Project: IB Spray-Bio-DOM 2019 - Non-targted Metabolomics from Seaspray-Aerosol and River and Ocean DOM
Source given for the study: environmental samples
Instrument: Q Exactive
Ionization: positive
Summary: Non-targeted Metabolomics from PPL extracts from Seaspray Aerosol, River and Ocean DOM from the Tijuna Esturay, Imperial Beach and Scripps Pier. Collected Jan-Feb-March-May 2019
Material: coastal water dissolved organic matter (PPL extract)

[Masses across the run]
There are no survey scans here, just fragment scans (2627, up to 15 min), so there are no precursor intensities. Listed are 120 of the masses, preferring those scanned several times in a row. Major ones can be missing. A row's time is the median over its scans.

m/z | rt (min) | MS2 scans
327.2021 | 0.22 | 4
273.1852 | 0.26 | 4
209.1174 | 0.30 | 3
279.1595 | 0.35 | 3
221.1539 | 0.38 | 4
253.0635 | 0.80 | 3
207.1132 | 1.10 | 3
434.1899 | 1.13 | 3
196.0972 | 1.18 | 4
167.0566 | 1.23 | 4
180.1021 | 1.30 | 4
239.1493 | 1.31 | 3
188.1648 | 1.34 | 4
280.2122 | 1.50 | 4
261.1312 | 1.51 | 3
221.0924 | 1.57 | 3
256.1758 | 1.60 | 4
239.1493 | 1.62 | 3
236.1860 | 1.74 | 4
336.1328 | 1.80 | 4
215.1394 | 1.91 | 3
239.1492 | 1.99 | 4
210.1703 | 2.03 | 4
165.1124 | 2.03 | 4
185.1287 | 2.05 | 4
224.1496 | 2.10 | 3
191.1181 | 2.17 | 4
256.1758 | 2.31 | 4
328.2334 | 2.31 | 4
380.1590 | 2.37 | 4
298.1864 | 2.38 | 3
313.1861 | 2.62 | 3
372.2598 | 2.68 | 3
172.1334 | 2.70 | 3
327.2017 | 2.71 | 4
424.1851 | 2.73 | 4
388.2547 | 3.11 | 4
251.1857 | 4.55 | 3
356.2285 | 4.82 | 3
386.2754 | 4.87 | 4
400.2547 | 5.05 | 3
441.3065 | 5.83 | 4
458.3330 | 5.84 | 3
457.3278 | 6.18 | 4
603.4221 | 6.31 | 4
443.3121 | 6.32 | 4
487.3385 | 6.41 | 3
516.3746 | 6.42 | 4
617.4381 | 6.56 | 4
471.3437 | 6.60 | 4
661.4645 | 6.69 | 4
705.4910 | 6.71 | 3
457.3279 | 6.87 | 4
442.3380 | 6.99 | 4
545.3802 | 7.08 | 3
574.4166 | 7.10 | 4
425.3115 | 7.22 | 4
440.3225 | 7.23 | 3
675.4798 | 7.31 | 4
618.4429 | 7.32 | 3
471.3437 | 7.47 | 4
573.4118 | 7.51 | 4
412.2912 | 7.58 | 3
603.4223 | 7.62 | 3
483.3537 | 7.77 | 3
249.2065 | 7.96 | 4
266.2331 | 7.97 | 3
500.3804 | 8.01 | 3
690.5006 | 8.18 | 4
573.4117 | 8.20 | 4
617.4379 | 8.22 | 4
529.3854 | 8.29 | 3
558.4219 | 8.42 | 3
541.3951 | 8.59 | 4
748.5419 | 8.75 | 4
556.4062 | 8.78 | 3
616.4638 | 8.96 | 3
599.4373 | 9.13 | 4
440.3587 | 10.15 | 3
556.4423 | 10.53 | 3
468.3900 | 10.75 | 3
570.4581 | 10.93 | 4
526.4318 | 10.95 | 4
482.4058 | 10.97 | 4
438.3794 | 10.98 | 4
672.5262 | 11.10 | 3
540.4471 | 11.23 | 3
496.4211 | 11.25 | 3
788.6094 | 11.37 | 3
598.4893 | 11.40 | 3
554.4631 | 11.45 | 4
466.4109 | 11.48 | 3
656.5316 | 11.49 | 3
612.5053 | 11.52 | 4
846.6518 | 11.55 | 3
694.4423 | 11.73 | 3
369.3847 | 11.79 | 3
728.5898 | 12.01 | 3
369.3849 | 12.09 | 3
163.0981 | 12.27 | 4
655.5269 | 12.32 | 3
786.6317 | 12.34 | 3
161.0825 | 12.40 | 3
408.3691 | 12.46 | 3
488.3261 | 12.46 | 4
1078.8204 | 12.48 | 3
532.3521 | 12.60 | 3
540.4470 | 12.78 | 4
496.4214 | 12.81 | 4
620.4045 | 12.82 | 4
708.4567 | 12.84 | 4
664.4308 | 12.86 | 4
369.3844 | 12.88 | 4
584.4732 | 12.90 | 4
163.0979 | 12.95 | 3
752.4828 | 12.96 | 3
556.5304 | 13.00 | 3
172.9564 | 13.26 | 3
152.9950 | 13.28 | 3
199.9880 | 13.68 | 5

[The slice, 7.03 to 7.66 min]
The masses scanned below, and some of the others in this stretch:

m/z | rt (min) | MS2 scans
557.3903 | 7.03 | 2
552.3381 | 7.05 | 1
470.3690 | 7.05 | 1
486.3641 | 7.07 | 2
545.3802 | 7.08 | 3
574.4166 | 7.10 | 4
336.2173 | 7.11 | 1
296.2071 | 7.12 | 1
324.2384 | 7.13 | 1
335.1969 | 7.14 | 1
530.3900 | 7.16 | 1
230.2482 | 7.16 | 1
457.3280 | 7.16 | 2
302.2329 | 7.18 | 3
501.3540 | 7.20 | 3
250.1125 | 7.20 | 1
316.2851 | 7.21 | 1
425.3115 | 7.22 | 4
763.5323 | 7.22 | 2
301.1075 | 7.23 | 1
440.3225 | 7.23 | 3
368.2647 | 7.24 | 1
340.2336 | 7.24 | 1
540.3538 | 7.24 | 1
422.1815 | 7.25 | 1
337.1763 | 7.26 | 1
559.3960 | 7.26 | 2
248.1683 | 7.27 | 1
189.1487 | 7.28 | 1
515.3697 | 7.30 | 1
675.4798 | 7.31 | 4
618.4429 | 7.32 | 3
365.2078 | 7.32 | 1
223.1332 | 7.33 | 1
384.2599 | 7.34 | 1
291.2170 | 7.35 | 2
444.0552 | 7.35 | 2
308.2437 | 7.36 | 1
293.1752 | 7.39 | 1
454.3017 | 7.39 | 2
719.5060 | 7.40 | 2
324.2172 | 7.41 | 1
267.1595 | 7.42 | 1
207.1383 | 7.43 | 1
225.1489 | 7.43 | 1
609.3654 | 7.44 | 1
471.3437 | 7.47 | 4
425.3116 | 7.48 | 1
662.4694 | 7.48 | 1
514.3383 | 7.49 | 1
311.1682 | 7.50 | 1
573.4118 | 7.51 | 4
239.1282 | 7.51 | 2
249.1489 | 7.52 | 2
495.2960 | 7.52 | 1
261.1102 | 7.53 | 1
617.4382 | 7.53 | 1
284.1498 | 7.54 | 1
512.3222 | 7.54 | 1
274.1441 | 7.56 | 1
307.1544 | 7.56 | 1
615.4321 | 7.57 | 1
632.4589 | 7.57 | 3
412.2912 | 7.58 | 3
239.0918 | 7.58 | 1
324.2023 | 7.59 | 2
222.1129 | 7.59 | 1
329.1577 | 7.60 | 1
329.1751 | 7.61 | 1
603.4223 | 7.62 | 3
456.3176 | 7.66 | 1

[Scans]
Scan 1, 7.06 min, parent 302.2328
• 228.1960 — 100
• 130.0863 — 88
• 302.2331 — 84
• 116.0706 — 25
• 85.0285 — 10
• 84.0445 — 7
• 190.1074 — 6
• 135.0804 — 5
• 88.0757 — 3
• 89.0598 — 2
Ion formula C16H32NO4+; adduct and structure open.
Fragment ions: 302.2331 C16H32NO4+ precursor; 228.1960 C13H26NO2+ (loss of C3H6O2); 190.1074 C8H16NO4+; 135.0804 C9H11O+; 130.0863 C6H12NO2+; 116.0706 C5H10NO2+; 85.0285 C4H5O2+; 84.0445 C4H6NO+

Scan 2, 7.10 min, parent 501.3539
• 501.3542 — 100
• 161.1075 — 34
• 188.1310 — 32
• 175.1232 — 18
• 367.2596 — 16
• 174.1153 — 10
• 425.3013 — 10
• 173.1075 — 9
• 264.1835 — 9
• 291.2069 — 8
Formula C26H48N2O7 ([M+H]+), rings plus double bonds: 4. No structure assigned.
Fragment ions: 501.3542 C26H49N2O7+ precursor; 425.3013 C23H41N2O5+ (loss of C3H8O2); 367.2596 C20H35N2O4+; 264.1835 C15H24N2O2+•; 188.1310 C12H16N2+•; 175.1232 C11H15N2+; 174.1153 C11H14N2+•; 173.1075 C11H13N2+; 161.1075 C10H13N2+

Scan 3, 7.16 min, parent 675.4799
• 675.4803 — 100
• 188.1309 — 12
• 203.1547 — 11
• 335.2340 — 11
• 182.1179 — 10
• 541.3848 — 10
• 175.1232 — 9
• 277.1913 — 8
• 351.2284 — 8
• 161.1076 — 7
Fragments with one fitting formula: 161.1076 C10H13N2+. Formula candidates: C35H67N2O10+, score 0.18. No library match.

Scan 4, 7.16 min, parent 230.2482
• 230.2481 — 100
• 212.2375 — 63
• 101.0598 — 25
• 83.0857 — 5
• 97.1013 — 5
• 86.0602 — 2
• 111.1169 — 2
Ion C14H32NO+, likely [M+H]+ of C14H31NO; structure open.
Fragment ions: 230.2481 C14H32NO+ precursor; 212.2375 C14H30N+ (loss of H2O); 97.1013 C7H13+; 83.0857 C6H11+

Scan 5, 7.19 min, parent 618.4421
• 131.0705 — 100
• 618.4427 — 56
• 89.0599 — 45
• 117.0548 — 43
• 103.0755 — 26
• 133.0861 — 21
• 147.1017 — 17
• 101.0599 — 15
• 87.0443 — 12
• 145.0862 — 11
Ion C29H64NO12+, likely [M+NH4]+ of C29H60O12; structure open.
Fragment ions: 618.4427 C29H64NO12+ precursor; 147.1017 C7H15O3+; 145.0862 C7H13O3+; 131.0705 C6H11O3+; 117.0548 C5H9O3+; 103.0755 C5H11O2+; 101.0599 C5H9O2+; 89.0599 C4H9O2+; 87.0443 C4H7O2+

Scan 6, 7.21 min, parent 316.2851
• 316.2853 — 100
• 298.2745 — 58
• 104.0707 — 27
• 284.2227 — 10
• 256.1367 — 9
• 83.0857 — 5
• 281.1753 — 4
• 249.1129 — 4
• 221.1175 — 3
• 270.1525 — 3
Ion C18H38NO3+, likely [M+H]+ of C18H37NO3; structure open.
Fragment ions: 316.2853 C18H38NO3+ precursor; 298.2745 C18H36NO2+ (loss of H2O); 104.0707 C4H10NO2+; 83.0857 C6H11+
Chance of each structure for C18H37NO3 [M+H]+: Prosopine, CC(O)CCCCCCCCCCC1CCC(O)C(CO)N1, p=0.14; 2-[2-hydroxytetradecyl(dimethyl)azaniumyl]acetate, CCCCCCCCCCCCC(O)C[N+](C)(C)CC(=O)[O-], p=0.03; none of these, p=0.83

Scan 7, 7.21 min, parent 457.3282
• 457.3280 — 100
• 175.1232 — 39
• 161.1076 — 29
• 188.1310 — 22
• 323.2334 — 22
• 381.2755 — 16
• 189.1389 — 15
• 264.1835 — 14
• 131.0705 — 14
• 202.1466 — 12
Tentative composition C24H45N2O6+.
Fragment ions: 457.3280 C24H45N2O6+ precursor; 381.2755 C21H37N2O4+ (loss of C3H8O2); 323.2334 C18H31N2O3+; 264.1835 C15H24N2O2+•; 202.1466 C13H18N2+•; 189.1389 C12H17N2+; 188.1310 C12H16N2+•; 175.1232 C11H15N2+; 161.1076 C10H13N2+; 131.0705 C6H11O3+

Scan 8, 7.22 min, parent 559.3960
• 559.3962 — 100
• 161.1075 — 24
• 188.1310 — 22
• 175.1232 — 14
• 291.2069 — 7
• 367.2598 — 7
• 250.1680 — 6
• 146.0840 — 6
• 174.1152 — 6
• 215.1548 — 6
Formula candidates: C29H55N2O8+, score 0.82. If right, neutral C29H54N2O8, [M+H]+. If C29H55N2O8+: assigned product ions: 367.2598 C20H35N2O4+, 291.2069 C17H27N2O2+, 215.1548 C14H19N2+, 175.1232 C11H15N2+, 161.1075 C10H13N2+. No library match.

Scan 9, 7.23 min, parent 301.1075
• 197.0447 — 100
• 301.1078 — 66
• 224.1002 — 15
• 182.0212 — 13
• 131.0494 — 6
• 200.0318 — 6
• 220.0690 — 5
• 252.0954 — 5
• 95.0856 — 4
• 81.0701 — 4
Ion C17H17O5+, likely [M+H]+ of C17H16O5; structure open.
Fragment ions: 301.1078 C17H17O5+ precursor; 197.0447 C9H9O5+; 182.0212 C8H6O5+•; 131.0494 C9H7O+; 95.0856 C7H11+; 81.0701 C6H9+

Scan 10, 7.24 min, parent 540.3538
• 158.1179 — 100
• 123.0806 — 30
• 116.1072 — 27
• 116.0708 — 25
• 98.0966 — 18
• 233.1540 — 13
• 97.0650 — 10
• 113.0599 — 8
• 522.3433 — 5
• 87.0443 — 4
Ion C29H50NO8+, likely [M+H]+ of C29H49NO8; structure open. Likely class: Organooxygen compounds.
Fragment ions: 522.3433 C29H48NO7+ (loss of H2O); 233.1540 C15H21O2+; 158.1179 C8H16NO2+; 123.0806 C8H11O+; 116.1072 C6H14NO+; 116.0708 C5H10NO2+; 113.0599 C6H9O2+; 98.0966 C6H12N+; 97.0650 C6H9O+; 87.0443 C4H7O2+
Chance of each structure: Erythralosamine, CCC1OC(=O)C(C)C(O)C(C)C(OC2OC(C)CC(N(C)C)C2O)C2(C)CC(C)C3(OC1(C)C=C3C)O2 as [M+H]+, p=0.23; CCC1OC(=O)C(C)C(=O)C(C)C(OC2OC(C)CC(N(C)C)C2O)C(C)CC(C)C(=O)C(C)=CC1(C)O as [M+H]+, p=0.12; CCC(O)C(C)(O)C1OC(=O)C(C)C(O)C(C)C(OC2OC(C)CC(N(C)C)C2O)C2(C)CC(C)=C(O2)C1C as [M+H-H2O]+, p=0.07; none of these, p=0.58

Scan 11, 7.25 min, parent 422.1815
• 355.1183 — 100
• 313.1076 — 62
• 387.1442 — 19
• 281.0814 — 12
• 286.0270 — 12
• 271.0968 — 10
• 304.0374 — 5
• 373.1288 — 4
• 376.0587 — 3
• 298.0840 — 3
Ion C21H28NO8+, likely [M+NH4]+ of C21H24O8; structure open.
Fragment ions: 387.1442 C21H23O7+ (loss of H2O + NH3); 355.1183 C20H19O6+; 313.1076 C18H17O5+; 271.0968 C16H15O4+

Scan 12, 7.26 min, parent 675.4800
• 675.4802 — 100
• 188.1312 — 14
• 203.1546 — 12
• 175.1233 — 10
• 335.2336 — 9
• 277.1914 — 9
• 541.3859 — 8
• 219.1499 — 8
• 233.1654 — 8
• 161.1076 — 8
Fragments with one fitting formula: 161.1076 C10H13N2+. No formula scored well. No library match.

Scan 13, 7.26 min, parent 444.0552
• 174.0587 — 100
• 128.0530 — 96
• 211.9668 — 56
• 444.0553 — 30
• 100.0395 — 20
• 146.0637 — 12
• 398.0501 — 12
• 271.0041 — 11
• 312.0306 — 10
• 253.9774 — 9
[M+H]+ of C18H19Cl2N3O4S, probably Cc1onc(-c2c(Cl)cccc2Cl)c1C(=O)NCC1NC(C(=O)O)C(C)(C)S1. Likely class: Carboxylic acids and derivatives.
Fragment ions: 444.0553 C18H20Cl2N3O4S+ precursor; 398.0501 C17H18Cl2N3O2S+ (loss of CH2O2); 312.0306 C13H12Cl2N3O2+; 271.0041 C11H9Cl2N2O2+; 211.9668 C9H4Cl2NO+; 174.0587 C7H12NO2S+; 146.0637 C6H12NOS+; 128.0530 C6H10NS+; 100.0395 C4H6NO2+
Chance of each structure for C18H19Cl2N3O4S [M+H]+: Cc1onc(-c2c(Cl)cccc2Cl)c1C(=O)NCC1NC(C(=O)O)C(C)(C)S1, p=0.73; none of these, p=0.27

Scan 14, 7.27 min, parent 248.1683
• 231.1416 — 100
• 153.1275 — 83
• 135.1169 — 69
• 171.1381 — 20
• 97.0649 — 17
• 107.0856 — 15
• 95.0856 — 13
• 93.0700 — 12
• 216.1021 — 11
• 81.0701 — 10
Ion formula C12H26NO2S+; adduct and structure open.
Fragment ions: 231.1416 C12H23O2S+ (loss of NH3); 171.1381 C10H19O2+ (loss of C2H7NS); 153.1275 C10H17O+; 135.1169 C10H15+; 107.0856 C8H11+; 97.0649 C6H9O+; 95.0856 C7H11+; 93.0700 C7H9+; 81.0701 C6H9+

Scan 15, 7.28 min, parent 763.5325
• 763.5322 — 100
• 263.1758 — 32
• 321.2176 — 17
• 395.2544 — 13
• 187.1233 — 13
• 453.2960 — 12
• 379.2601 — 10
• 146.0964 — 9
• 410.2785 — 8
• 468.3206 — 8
Fragments with one fitting formula: 146.0964 C10H12N+. No formula scored well. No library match.

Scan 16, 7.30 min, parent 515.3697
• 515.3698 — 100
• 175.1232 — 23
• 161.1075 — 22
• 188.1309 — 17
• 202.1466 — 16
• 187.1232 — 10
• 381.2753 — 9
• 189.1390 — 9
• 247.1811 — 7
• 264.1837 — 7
Formula candidates: C27H51N2O7+, score 0.58. If C27H51N2O7+: peaks explained: 381.2753 C21H37N2O4+, 247.1811 C15H23N2O+, 189.1390 C12H17N2+, 187.1232 C12H15N2+, 175.1232 C11H15N2+, 161.1075 C10H13N2+. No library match.

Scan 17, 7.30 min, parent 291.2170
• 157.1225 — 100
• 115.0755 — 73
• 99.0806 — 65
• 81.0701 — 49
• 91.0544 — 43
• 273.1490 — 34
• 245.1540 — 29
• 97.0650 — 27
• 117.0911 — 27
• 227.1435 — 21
Ion C15H31O5+, likely [M+H]+ of C15H30O5; structure open.
Fragment ions: 157.1225 C9H17O2+; 117.0911 C6H13O2+; 115.0755 C6H11O2+; 99.0806 C6H11O+; 97.0650 C6H9O+; 91.0544 C7H7+; 81.0701 C6H9+

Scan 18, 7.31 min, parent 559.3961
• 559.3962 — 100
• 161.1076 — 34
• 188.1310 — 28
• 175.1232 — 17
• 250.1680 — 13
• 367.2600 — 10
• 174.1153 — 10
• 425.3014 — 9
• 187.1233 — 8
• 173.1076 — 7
Formula candidates: C29H55N2O8+, score 0.61. If C29H55N2O8+: fragments: 425.3014 C23H41N2O5+, 367.2600 C20H35N2O4+, 187.1233 C12H15N2+, 175.1232 C11H15N2+, 173.1076 C11H13N2+, 161.1076 C10H13N2+. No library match.

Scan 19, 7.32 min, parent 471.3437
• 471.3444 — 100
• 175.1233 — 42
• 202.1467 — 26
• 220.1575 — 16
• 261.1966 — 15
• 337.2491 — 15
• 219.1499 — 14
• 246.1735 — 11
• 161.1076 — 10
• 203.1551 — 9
Fragments with one fitting formula: 161.1076 C10H13N2+. Formula candidates: C25H47N2O6+, score 0.35. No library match.

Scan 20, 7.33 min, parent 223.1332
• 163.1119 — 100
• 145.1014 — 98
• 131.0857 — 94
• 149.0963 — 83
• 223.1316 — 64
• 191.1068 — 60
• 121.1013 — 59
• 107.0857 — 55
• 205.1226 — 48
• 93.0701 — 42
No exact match. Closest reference: Methyl jasmonate, CCC=CCC1C(=O)CCC1CC(=O)OC ([M+H]+ 225.1485), shifted by -2.0157 (-H2). That gives C13H18O3 ([M+H]+). The link is tentative.
Fragment ions: 223.1316 C13H19O3+ precursor; 205.1226 C13H17O2+ (loss of H2O); 191.1068 C12H15O2+ (loss of CH4O); 163.1119 C11H15O+ (loss of C2H4O2); 149.0963 C10H13O+ (loss of C3H6O2); 145.1014 C11H13+ (loss of C2H6O3); 131.0857 C10H11+ (loss of C3H8O3); 121.1013 C9H13+; 107.0857 C8H11+; 93.0701 C7H9+

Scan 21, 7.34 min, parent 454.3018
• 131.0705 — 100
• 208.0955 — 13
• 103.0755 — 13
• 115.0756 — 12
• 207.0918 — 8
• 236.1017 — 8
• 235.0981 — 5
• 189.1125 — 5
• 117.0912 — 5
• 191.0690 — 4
Tentative composition C21H44NO9+.
Fragment ions: 189.1125 C9H17O4+; 131.0705 C6H11O3+; 117.0912 C6H13O2+; 115.0756 C6H11O2+; 103.0755 C5H11O2+

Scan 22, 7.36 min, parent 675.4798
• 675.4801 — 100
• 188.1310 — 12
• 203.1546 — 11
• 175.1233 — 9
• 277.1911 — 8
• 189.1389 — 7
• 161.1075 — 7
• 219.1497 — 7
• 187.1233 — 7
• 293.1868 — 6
Fragments with one fitting formula: 161.1075 C10H13N2+. No formula scored well. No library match.

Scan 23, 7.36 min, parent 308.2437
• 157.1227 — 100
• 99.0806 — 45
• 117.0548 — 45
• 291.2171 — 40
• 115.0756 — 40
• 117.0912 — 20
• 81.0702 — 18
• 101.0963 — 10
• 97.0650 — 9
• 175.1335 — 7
Appears at about the same time as scan 17, and together they fit one molecule, C15H30O5, as [M+H]+ there and [M+NH4]+ here. That would make the ion C15H34NO5+.
Fragment ions: 291.2171 C15H31O5+ (loss of NH3); 175.1335 C9H19O3+; 157.1227 C9H17O2+; 117.0912 C6H13O2+; 117.0548 C5H9O3+; 115.0756 C6H11O2+; 101.0963 C6H13O+; 99.0806 C6H11O+; 97.0650 C6H9O+; 81.0702 C6H9+

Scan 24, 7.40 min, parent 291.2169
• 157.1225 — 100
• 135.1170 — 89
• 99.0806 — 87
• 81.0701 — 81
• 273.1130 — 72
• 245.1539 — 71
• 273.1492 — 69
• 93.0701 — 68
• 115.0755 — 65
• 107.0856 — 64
Ion formula C15H31O5+; adduct and structure open. This ion alone may not settle the call.
Fragment ions: 157.1225 C9H17O2+; 135.1170 C10H15+; 115.0755 C6H11O2+; 107.0856 C8H11+; 99.0806 C6H11O+; 93.0701 C7H9+; 81.0701 C6H9+

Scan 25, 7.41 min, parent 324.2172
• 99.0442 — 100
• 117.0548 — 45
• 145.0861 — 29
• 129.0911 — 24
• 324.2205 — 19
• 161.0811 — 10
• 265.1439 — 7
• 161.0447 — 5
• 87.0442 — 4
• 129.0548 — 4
Ion formula C18H30NO4+; adduct and structure open.
Fragment ions: 324.2205 C18H30NO4+ precursor; 265.1439 C15H21O4+ (loss of C3H9N); 161.0811 C7H13O4+; 145.0861 C7H13O3+; 129.0911 C7H13O2+; 117.0548 C5H9O3+; 99.0442 C5H7O2+; 87.0442 C4H7O2+

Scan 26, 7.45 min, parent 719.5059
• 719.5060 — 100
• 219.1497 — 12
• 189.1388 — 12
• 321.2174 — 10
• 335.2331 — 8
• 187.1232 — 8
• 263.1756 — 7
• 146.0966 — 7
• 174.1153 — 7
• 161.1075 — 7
Fragments with one fitting formula: 161.1075 C10H13N2+, 146.0966 C10H12N+. No formula scored well. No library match.

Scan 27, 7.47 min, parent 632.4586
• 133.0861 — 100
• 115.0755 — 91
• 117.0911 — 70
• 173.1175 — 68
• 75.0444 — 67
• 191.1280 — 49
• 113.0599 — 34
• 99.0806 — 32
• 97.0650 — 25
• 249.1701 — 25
[M+NH4]+ of C30H62O12; a weak lead is CC(O)COC(C)COC(C)COC(COCC(C)OCC(C)OC(C)CO)COCC(C)OCC(C)OC(C)CO or something close to it.
Fragment ions: 249.1701 C12H25O5+; 191.1280 C9H19O4+; 173.1175 C9H17O3+; 117.0911 C6H13O2+; 115.0755 C6H11O2+; 113.0599 C6H9O2+; 99.0806 C6H11O+; 97.0650 C6H9O+; 75.0444 C3H7O2+

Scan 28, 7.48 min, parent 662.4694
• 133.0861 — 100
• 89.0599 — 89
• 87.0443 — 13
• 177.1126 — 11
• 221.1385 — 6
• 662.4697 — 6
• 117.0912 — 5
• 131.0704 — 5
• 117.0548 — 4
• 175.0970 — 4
Ion C31H68NO13+, likely [M+NH4]+ of C31H64O13; structure open.
Fragment ions: 662.4697 C31H68NO13+ precursor; 221.1385 C10H21O5+; 177.1126 C8H17O4+; 131.0704 C6H11O3+; 117.0912 C6H13O2+; 89.0599 C4H9O2+; 87.0443 C4H7O2+
Chance of each structure for C31H64O13 [M+NH4]+: CCCCCCCOCCOCCOCCOCCOCCOCCOCCOCCOCCOCCOCCOCCO, p=0.18; CC(CO)OCC(C)OCC(C)OCC(C)OCC(C)OCC(C)OCC(C)OCCOCCOCCOCCOCCO (in silico), p=0.07; none of these, p=0.75

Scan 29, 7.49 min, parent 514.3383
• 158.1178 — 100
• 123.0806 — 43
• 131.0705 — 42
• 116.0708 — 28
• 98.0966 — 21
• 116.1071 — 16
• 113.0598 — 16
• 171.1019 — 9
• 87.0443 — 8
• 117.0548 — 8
Formula candidates: C27H48NO8+, score 0.86. If C27H48NO8+: fragment formulas: 171.1019 C9H15O3+, 158.1178 C8H16NO2+, 131.0705 C6H11O3+, 123.0806 C8H11O+, 117.0548 C5H9O3+, 113.0598 C6H9O2+, 87.0443 C4H7O2+. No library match.

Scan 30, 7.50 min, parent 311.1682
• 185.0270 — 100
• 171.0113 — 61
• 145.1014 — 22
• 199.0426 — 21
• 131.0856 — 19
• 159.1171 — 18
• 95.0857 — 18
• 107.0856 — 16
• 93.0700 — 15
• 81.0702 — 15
Formula candidates: C17H27O3S+, score 0.78. If C17H27O3S+: fragments: 199.0426 C9H11O3S+, 185.0270 C8H9O3S+, 171.0113 C7H7O3S+, 159.1171 C12H15+, 145.1014 C11H13+, 131.0856 C10H11+, 107.0856 C8H11+, 95.0857 C7H11+, 93.0700 C7H9+, 81.0702 C6H9+. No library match.

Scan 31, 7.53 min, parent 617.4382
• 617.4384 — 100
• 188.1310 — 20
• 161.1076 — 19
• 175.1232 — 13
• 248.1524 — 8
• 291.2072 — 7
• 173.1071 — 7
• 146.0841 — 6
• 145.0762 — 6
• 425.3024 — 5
Tentative composition C30H63O12+. The selected precursor is its M+2 isotope peak.

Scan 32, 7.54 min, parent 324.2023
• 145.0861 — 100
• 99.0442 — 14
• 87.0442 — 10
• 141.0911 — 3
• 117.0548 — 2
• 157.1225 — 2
Tentative composition C14H30NO7+.
Fragment ions: 145.0861 C7H13O3+; 99.0442 C5H7O2+; 87.0442 C4H7O2+

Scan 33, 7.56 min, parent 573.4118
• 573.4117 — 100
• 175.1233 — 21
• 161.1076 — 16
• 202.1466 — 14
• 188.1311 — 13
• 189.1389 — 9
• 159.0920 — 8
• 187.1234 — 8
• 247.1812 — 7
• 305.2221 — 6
Tentative composition C30H57N2O8+.
Fragment ions: 573.4117 C30H57N2O8+ precursor; 305.2221 C18H29N2O2+; 247.1812 C15H23N2O+; 202.1466 C13H18N2+•; 189.1389 C12H17N2+; 188.1311 C12H16N2+•; 187.1234 C12H15N2+; 175.1233 C11H15N2+; 161.1076 C10H13N2+; 159.0920 C10H11N2+

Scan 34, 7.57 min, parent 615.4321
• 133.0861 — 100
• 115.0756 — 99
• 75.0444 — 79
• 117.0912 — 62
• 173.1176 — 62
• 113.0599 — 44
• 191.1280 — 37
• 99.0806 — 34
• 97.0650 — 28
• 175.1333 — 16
Comes out with scan 27, and together they fit one molecule, C30H62O12, as [M+NH4]+ there and [M+H]+ here. That would make the ion C30H63O12+.
Fragment ions: 191.1280 C9H19O4+; 175.1333 C9H19O3+; 173.1176 C9H17O3+; 117.0912 C6H13O2+; 115.0756 C6H11O2+; 113.0599 C6H9O2+; 99.0806 C6H11O+; 97.0650 C6H9O+; 75.0444 C3H7O2+
Chance of each structure for C30H62O12 [M+H]+: CC(O)COC(C)COC(C)COCC(COCC(C)OCC(C)OCC(C)O)OCC(C)OCC(C)OCC(C)O, p=0.07; CC(CO)OCC(C)OCC(C)OCC(C)OCC(C)OCC(C)OCC(C)OCC(C)OCC(C)OCC(O)CO (in silico), p=0.05; COCCOCC(O)COC(C)COC(C)COC(C)COC(C)COC(C)COC(C)COC(C)COC(C)CO, p=0.04; CC(O)COC(C)COC(C)COC(COCC(C)OCC(C)OC(C)CO)COCC(C)OCC(C)OC(C)CO, p=0.03; none of these, p=0.81

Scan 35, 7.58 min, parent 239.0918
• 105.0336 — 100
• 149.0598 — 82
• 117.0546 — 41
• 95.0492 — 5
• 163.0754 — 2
Ion C12H15O5+, likely [M+H]+ of C12H14O5; structure open. Likely class: Benzene and substituted derivatives.
Fragment ions: 149.0598 C9H9O2+ (loss of C3H6O3); 117.0546 C5H9O3+; 105.0336 C7H5O+; 95.0492 C6H7O+

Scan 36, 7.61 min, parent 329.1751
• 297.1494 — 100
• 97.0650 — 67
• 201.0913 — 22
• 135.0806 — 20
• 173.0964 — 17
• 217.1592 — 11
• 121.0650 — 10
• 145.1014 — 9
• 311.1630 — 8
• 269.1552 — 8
Ion formula C20H25O4+; adduct and structure open.
Fragment ions: 297.1494 C19H21O3+ (loss of CH4O); 217.1592 C15H21O+; 201.0913 C13H13O2+; 173.0964 C12H13O+; 145.1014 C11H13+; 135.0806 C9H11O+; 121.0650 C8H9O+; 97.0650 C6H9O+

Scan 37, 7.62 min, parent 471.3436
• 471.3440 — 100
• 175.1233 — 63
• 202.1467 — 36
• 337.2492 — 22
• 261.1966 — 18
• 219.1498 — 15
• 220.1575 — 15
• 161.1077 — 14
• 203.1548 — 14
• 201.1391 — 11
Fragments with one fitting formula: 161.1077 C10H13N2+. Formula candidates: C25H47N2O6+, score 0.46. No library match.

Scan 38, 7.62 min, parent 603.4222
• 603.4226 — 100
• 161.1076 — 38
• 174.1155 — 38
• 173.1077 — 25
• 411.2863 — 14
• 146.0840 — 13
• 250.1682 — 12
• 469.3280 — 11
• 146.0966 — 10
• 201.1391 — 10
Fragments with one fitting formula: 173.1077 C11H13N2+, 161.1076 C10H13N2+, 146.0966 C10H12N+. Formula candidates: C31H59N2O9+, score 0.46. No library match.

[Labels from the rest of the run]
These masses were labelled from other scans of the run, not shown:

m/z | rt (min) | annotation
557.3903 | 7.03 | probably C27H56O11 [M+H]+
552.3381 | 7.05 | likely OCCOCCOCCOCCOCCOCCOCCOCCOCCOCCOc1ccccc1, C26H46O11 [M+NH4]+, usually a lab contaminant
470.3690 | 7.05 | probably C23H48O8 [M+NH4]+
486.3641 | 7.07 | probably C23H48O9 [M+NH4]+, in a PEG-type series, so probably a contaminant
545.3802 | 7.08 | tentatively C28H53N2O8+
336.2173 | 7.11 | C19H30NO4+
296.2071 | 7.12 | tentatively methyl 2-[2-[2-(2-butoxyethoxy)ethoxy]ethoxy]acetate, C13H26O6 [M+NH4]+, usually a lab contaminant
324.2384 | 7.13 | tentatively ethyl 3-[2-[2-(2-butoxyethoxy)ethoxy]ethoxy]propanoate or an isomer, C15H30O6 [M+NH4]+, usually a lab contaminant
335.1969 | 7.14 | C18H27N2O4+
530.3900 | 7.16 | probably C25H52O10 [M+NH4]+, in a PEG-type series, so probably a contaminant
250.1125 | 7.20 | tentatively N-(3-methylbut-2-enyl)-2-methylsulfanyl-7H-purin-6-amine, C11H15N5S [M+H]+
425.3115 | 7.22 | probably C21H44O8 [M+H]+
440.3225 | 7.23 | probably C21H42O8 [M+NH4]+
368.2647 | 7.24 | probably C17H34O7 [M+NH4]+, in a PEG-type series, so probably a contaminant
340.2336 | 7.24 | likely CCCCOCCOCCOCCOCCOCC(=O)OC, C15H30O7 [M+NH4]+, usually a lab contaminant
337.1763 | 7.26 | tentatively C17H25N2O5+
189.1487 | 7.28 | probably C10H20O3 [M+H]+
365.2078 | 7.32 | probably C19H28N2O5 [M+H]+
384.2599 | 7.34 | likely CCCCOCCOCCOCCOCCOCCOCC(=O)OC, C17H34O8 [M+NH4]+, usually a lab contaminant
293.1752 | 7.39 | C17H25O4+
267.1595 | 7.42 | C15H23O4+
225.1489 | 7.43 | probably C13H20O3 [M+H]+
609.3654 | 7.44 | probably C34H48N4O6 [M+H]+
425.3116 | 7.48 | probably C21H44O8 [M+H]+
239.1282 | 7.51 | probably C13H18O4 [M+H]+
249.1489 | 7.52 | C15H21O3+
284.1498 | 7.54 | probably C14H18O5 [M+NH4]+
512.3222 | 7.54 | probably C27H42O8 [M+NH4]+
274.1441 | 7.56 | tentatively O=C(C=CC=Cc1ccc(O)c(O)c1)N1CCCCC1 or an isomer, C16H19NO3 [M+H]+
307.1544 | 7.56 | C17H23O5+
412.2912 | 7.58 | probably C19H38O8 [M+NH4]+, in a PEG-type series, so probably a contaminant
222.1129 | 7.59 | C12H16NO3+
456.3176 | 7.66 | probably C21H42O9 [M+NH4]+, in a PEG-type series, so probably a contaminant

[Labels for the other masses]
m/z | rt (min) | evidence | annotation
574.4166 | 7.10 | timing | probably [M+NH4]+ of the molecule that gives 557.3903 (C27H56O11)
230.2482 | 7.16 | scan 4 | probably C14H31NO [M+H]+
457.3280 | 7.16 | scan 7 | tentatively C24H45N2O6+
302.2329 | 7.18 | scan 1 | C16H32NO4+
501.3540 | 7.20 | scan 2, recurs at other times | probably C26H48N2O7 [M+H]+ (perhaps background, or a peak's tail)
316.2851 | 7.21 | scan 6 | probably C18H37NO3 [M+H]+
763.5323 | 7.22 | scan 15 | not assigned
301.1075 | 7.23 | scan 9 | probably C17H16O5 [M+H]+
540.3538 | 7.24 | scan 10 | probably C29H49NO8 [M+H]+
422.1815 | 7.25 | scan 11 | probably C21H24O8 [M+NH4]+
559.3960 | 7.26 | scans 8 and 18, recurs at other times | not assigned (perhaps background, or a peak's tail)
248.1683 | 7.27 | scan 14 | C12H26NO2S+
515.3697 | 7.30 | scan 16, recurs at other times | not assigned (perhaps background, or a peak's tail)
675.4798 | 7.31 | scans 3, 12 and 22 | not assigned
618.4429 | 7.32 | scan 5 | probably C29H60O12 [M+NH4]+, in a PEG-type series, so probably a contaminant
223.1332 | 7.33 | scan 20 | probably C13H18O3 [M+H]+
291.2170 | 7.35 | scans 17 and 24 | probably C15H30O5 [M+H]+
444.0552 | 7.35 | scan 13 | likely Cc1onc(-c2c(Cl)cccc2Cl)c1C(=O)NCC1NC(C(=O)O)C(C)(C)S1, C18H19Cl2N3O4S [M+H]+
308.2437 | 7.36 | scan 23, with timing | probably [M+NH4]+ of the molecule that gives 291.2170 (C15H30O5)
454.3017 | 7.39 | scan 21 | tentatively C21H44NO9+
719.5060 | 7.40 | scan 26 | not assigned
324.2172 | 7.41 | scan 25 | C18H30NO4+
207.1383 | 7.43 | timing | probably [M+H-H2O]+ of the molecule that gives 225.1489 (C13H20O3)
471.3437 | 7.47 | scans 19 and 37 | not assigned
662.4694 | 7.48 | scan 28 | probably C31H64O13 [M+NH4]+, in a PEG-type series, so probably a contaminant
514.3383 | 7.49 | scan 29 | not assigned
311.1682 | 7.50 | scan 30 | not assigned
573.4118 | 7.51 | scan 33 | tentatively C30H57N2O8+
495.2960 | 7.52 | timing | probably [M+H]+ of the molecule that gives 512.3222 (C27H42O8)
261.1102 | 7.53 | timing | probably [M+Na]+ of the molecule that gives 239.1282 (C13H18O4)
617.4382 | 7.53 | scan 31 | perhaps an isotope peak of C30H63O12+, in a PEG-type series, so probably a contaminant
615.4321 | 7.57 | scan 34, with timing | probably [M+H]+ of the molecule that gives 632.4589 (C30H62O12), usually a lab contaminant
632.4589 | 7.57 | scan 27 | tentatively CC(O)COC(C)COC(C)COC(COCC(C)OCC(C)OC(C)CO)COCC(C)OCC(C)OC(C)CO or an isomer, C30H62O12 [M+NH4]+, usually a lab contaminant
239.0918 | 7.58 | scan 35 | probably C12H14O5 [M+H]+
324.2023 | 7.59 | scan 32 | tentatively C14H30NO7+
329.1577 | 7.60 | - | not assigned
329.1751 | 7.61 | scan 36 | C20H25O4+
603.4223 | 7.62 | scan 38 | not assigned

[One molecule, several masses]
- At 7.03 min, 2 masses probably come from one molecule, C27H56O11: 557.3903 [M+H]+ and 574.4166 [M+NH4]+.
- At 7.35 min, 2 masses probably come from one molecule, C15H30O5: 291.2170 [M+H]+ and 308.2437 [M+NH4]+.
- At 7.43 min, 2 masses probably come from one molecule, C13H20O3: 225.1489 [M+H]+ and 207.1383 [M+H-H2O]+.
- At 7.51 min, 2 masses probably come from one molecule, C13H18O4: 239.1282 [M+H]+ and 261.1102 [M+Na]+.
- At 7.54 min, 2 masses probably come from one molecule, C27H42O8: 512.3222 [M+NH4]+ and 495.2960 [M+H]+.
- At 7.57 min, 2 masses probably come from one molecule, tentatively CC(O)COC(C)COC(C)COC(COCC(C)OCC(C)OC(C)CO)COCC(C)OCC(C)OC(C)CO or an isomer (C30H62O12), usually a lab contaminant: 632.4589 [M+NH4]+ and 615.4321 [M+H]+.